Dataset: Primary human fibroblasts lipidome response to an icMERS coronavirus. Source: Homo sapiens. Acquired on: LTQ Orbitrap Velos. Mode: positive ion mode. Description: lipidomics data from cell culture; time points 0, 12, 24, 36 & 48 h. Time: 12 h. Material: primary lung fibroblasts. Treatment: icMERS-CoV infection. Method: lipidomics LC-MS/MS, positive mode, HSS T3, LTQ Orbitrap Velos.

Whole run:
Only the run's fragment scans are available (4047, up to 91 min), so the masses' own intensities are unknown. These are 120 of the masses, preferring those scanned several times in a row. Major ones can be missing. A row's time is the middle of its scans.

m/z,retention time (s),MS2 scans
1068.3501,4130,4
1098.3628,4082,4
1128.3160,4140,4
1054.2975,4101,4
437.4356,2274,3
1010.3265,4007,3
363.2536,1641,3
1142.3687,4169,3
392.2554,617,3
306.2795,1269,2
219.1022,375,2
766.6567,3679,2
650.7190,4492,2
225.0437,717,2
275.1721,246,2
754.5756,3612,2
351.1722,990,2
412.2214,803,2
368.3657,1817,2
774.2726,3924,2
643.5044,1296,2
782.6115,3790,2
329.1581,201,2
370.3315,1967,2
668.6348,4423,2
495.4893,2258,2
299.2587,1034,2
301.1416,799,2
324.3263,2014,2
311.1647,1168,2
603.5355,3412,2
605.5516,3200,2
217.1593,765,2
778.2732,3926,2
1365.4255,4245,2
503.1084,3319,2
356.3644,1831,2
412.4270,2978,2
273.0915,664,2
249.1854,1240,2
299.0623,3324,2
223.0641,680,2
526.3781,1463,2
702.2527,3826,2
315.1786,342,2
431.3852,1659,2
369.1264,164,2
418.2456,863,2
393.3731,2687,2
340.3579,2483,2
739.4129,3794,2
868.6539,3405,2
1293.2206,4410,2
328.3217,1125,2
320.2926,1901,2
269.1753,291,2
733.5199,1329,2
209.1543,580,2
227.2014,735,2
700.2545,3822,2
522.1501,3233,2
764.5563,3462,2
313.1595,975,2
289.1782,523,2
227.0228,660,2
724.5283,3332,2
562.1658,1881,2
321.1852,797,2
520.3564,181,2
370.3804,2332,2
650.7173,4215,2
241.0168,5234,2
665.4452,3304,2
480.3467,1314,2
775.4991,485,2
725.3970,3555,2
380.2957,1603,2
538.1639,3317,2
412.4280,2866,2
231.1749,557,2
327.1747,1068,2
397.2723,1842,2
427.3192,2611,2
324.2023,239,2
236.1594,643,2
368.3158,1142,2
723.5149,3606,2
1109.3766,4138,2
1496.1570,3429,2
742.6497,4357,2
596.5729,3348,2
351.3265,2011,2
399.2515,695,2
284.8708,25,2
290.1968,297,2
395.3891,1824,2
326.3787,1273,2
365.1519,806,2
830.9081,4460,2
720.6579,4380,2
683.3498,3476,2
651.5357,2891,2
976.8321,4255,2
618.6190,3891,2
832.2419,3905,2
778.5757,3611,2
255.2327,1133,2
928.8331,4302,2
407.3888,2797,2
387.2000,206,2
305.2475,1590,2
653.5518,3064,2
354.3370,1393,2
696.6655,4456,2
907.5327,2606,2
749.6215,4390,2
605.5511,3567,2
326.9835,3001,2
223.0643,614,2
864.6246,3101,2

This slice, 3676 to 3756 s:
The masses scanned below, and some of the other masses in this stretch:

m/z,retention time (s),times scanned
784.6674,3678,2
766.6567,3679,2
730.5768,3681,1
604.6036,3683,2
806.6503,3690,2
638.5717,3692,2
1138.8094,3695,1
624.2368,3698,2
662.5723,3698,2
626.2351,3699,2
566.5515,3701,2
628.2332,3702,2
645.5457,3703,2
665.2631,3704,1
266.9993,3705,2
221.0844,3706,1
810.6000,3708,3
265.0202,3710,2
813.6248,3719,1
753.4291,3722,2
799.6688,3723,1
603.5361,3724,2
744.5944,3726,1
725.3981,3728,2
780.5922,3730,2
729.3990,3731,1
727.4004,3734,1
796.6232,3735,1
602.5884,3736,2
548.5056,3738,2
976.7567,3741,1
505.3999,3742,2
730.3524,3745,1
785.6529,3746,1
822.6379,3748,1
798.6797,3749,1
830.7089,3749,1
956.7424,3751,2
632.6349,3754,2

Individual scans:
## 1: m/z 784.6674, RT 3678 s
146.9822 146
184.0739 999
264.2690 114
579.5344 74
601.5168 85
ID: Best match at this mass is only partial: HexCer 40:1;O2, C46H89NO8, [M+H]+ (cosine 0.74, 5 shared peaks).

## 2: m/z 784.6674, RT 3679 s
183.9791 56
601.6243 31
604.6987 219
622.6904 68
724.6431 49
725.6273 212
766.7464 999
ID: Composition C46H90NO8+; not identified further. A better scan would help confirm this. Much of the strong signal is not assigned to this ion.

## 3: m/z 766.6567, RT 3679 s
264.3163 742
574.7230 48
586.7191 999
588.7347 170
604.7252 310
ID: Composition C46H88NO7+; not identified further. A better scan would help confirm this. Much of the strong signal is not assigned to this ion.

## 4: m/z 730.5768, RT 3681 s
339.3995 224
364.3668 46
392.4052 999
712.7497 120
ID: Ion formula probably C41H81NO7P+. A better scan would help confirm this. Much of the strong signal is not assigned to this ion.

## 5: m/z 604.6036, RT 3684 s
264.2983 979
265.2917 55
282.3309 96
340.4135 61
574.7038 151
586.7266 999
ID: Composition C40H78NO2+; not identified further. A better scan would help confirm this. Much of the strong signal is not assigned to this ion.

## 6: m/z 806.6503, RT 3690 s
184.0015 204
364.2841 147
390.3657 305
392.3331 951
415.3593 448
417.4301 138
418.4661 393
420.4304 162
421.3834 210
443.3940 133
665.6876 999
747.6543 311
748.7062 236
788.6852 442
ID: Ion formula probably C46H89NNaO8+. Another ion of the same compound would help confirm this.

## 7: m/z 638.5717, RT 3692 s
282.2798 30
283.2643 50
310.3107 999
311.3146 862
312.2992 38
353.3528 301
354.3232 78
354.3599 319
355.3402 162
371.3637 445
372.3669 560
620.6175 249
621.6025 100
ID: Ion formula probably C39H76NO5+.

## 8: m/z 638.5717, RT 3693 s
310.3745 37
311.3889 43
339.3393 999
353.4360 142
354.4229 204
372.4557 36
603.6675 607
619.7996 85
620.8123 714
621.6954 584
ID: Ion formula probably C39H76NO5+. A better scan would help confirm this. Much of the strong signal is not assigned to this ion.

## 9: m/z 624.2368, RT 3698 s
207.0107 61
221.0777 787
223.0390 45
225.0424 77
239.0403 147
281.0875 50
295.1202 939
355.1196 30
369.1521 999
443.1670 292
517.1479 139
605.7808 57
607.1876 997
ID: Likely siloxane background ion. A better scan would help confirm this. Estimated probability 0.93.

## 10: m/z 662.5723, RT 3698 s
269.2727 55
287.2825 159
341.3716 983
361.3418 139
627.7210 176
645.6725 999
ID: Composition C41H76NO5+; not identified further. A better scan would help confirm this. Much of the strong signal is not assigned to this ion.

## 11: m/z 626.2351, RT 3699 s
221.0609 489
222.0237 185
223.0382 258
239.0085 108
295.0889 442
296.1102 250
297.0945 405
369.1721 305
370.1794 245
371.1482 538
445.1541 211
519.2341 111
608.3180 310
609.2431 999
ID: Likely siloxane background ion. A better scan would help confirm this. Estimated probability 0.93.

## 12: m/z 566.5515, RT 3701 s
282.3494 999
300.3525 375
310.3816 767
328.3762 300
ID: Composition C36H72NO3+; not identified further. A better scan would help confirm this. Much of the strong signal is not assigned to this ion.

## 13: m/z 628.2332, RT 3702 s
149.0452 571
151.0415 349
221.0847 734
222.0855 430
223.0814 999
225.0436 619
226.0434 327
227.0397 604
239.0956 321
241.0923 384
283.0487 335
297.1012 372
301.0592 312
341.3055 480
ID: Unknown.

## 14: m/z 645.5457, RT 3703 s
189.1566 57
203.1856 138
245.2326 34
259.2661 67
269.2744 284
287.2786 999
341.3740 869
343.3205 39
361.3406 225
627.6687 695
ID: Composition C41H73O5+; not identified further. A better scan would help confirm this. Much of the strong signal is not assigned to this ion.

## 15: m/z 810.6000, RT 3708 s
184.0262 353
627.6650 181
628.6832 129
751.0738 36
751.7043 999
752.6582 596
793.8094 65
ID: Ion formula probably C46H85NO8P+. Much of the strong signal is not assigned to this ion.

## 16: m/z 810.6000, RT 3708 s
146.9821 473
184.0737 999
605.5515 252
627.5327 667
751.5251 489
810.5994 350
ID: Tentatively the lipid PC 38:4 (C46H84NO8P, [M+H]+). A better scan would help confirm this. Estimated probability 0.69.
Peaks:
  184.0737 C5H15NO4P+
  605.5515 C39H73O4+
  627.5327 C41H71O4+
  751.5251 C43H76O8P+
  810.5994 C46H85NO8P+ (precursor)

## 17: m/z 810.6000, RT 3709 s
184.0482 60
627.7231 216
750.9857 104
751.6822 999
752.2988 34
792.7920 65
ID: Ion formula probably C46H85NO8P+. Much of the strong signal is not assigned to this ion.

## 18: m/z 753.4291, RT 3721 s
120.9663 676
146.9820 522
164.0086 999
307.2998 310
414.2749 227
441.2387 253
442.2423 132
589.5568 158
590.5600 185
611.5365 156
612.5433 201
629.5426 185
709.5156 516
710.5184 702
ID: Not annotated.

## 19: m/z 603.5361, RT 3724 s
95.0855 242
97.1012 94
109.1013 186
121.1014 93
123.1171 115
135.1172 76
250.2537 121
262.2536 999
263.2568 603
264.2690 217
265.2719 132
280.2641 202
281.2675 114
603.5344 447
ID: Composition C39H71O4+; not identified further. A better scan would help confirm this. Much of the strong signal is not assigned to this ion.

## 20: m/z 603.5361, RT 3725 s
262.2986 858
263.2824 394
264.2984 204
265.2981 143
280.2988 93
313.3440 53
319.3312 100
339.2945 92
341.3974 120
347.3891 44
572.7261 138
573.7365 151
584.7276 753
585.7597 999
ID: Ion formula probably C39H71O4+. Much of the strong signal is not assigned to this ion.

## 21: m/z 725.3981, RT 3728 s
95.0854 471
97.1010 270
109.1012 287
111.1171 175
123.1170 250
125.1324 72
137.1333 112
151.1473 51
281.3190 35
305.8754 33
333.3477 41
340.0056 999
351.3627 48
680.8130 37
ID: By mass alone: 137.1333 C10H17+, 125.1324 C9H17+, 123.1170 C9H15+, 111.1171 C8H15+, 109.1012 C8H13+, 97.1010 C7H13+, 95.0854 C7H11+.

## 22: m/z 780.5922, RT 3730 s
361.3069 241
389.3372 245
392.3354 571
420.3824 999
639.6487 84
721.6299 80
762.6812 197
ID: Ion C45H83NO7P+, likely [M+H]+ of C45H82NO7P; structure open.

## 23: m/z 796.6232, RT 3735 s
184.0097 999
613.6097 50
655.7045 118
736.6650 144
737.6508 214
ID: Ion formula probably C46H87NO7P+. A better scan would help confirm this. Much of the strong signal is not assigned to this ion.

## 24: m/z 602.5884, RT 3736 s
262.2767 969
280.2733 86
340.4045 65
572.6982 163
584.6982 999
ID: Composition C40H76NO2+; not identified further. A better scan would help confirm this. Much of the strong signal is not assigned to this ion.

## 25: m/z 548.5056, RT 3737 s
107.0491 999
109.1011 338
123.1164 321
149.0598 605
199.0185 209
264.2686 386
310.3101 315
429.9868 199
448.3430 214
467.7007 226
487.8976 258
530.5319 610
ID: Ion formula probably C35H66NO3+. A better scan would help confirm this. Estimated probability 0.71.
Peaks:
  107.0491 C7H7O+
  109.1011 C8H13+
  123.1164 C9H15+
  149.0598 C9H9O2+
  264.2686 C18H34N+
  310.3101 C20H40NO+
Ranked candidates for C35H62O3 [M+NH4]+:
  0.10 Irganox 1076, CCCCCCCCCCCCCCCCCCOC(=O)CCc1cc(C(C)(C)C)c(O)c(C(C)(C)C)c1
  0.03 hexacosyl 3-(4-hydroxyphenyl)propanoate, CCCCCCCCCCCCCCCCCCCCCCCCCCOC(=O)CCc1ccc(O)cc1
  0.87 none of these

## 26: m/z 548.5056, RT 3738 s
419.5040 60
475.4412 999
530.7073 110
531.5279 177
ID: Ion formula probably C35H66NO3+. A better scan would help confirm this.

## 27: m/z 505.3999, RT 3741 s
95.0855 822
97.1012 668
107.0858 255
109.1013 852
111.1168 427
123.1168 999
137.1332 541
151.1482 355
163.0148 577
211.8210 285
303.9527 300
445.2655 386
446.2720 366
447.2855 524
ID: Ion formula probably C30H53N2O4+. A better scan would help confirm this. Estimated probability 0.72.
Peaks:
  95.0855 C7H11+
  97.1012 C7H13+
  107.0858 C8H11+
  109.1013 C8H13+
  111.1168 C8H15+
  123.1168 C9H15+
  137.1332 C10H17+
  151.1482 C11H19+

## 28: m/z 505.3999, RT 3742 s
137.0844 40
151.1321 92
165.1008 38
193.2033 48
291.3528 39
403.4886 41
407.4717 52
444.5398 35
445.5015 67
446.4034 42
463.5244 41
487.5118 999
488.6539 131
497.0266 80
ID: Ion formula probably C30H53N2O4+. A better scan would help confirm this. Much of the strong signal is not assigned to this ion.

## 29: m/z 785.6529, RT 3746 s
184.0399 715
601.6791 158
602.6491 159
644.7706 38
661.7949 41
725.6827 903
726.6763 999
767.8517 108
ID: Ion formula probably C45H90N2O6P+.

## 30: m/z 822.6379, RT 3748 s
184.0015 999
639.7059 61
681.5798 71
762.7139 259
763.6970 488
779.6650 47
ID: Tentatively the lipid PC 40:3 (C48H90NO8P, [M+H-H2O]+). Estimated probability 0.63.
Peaks:
  184.0015 C3H7NO6P+

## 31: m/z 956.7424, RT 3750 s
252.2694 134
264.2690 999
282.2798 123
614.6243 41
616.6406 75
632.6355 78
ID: Tentatively the lipid Hex2Cer 42:1;O2 (C54H103NO13, [M+H-H2O]+). Estimated probability 0.67.
Peaks:
  252.2694 C17H34N+
  264.2690 C18H34N+
  282.2798 C18H36NO+
  614.6243 C42H80NO+
  616.6406 C42H82NO+
  632.6355 C42H82NO2+

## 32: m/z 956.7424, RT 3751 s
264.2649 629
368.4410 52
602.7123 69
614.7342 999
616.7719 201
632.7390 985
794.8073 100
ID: Ion formula probably C54H102NO12+. A better scan would help confirm this.

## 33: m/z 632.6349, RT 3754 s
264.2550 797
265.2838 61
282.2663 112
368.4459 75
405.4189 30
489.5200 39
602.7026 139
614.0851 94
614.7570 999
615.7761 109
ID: Composition C42H82NO2+; not identified further. A better scan would help confirm this. Much of the strong signal is not assigned to this ion.

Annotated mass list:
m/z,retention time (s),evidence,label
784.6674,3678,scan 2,probably C46H90NO8+ (the spectrum may be mixed)
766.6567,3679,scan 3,probably C46H88NO7+ (the spectrum may be mixed)
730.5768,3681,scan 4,tentatively C41H81NO7P+ (the spectrum may be mixed)
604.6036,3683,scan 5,probably C40H78NO2+ (the spectrum may be mixed)
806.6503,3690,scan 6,tentatively C46H89NNaO8+
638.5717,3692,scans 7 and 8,tentatively C39H76NO5+
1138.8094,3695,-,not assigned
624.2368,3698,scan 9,probably a siloxane background ion
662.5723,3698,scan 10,probably C41H76NO5+ (the spectrum may be mixed)
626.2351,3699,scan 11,probably a siloxane background ion
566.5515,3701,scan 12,probably C36H72NO3+ (the spectrum may be mixed)
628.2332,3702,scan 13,not assigned
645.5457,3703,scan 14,probably C41H73O5+ (the spectrum may be mixed)
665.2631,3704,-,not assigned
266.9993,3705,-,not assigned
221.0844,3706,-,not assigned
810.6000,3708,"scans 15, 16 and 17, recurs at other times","tentatively PC 38:4, C46H84NO8P [M+H]+ (perhaps background, or a peak's tail)"
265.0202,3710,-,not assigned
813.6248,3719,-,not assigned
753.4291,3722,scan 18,not assigned
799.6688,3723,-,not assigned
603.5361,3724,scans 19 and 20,probably C39H71O4+ (the spectrum may be mixed)
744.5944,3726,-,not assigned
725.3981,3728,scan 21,not assigned
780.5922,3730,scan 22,probably C45H82NO7P [M+H]+
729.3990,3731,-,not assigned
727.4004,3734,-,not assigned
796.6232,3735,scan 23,tentatively C46H87NO7P+ (the spectrum may be mixed)
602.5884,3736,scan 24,probably C40H76NO2+ (the spectrum may be mixed)
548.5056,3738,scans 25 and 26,tentatively C35H66NO3+
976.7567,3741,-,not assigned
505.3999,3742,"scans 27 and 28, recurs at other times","tentatively C30H53N2O4+ (perhaps background, or a peak's tail)"
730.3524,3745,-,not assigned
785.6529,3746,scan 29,tentatively C45H90N2O6P+
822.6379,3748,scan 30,"tentatively PC 40:3, C48H90NO8P [M+H-H2O]+"
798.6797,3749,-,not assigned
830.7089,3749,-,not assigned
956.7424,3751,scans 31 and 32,"tentatively Hex2Cer 42:1;O2, C54H103NO13 [M+H-H2O]+"
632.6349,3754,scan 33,probably C42H82NO2+ (the spectrum may be mixed)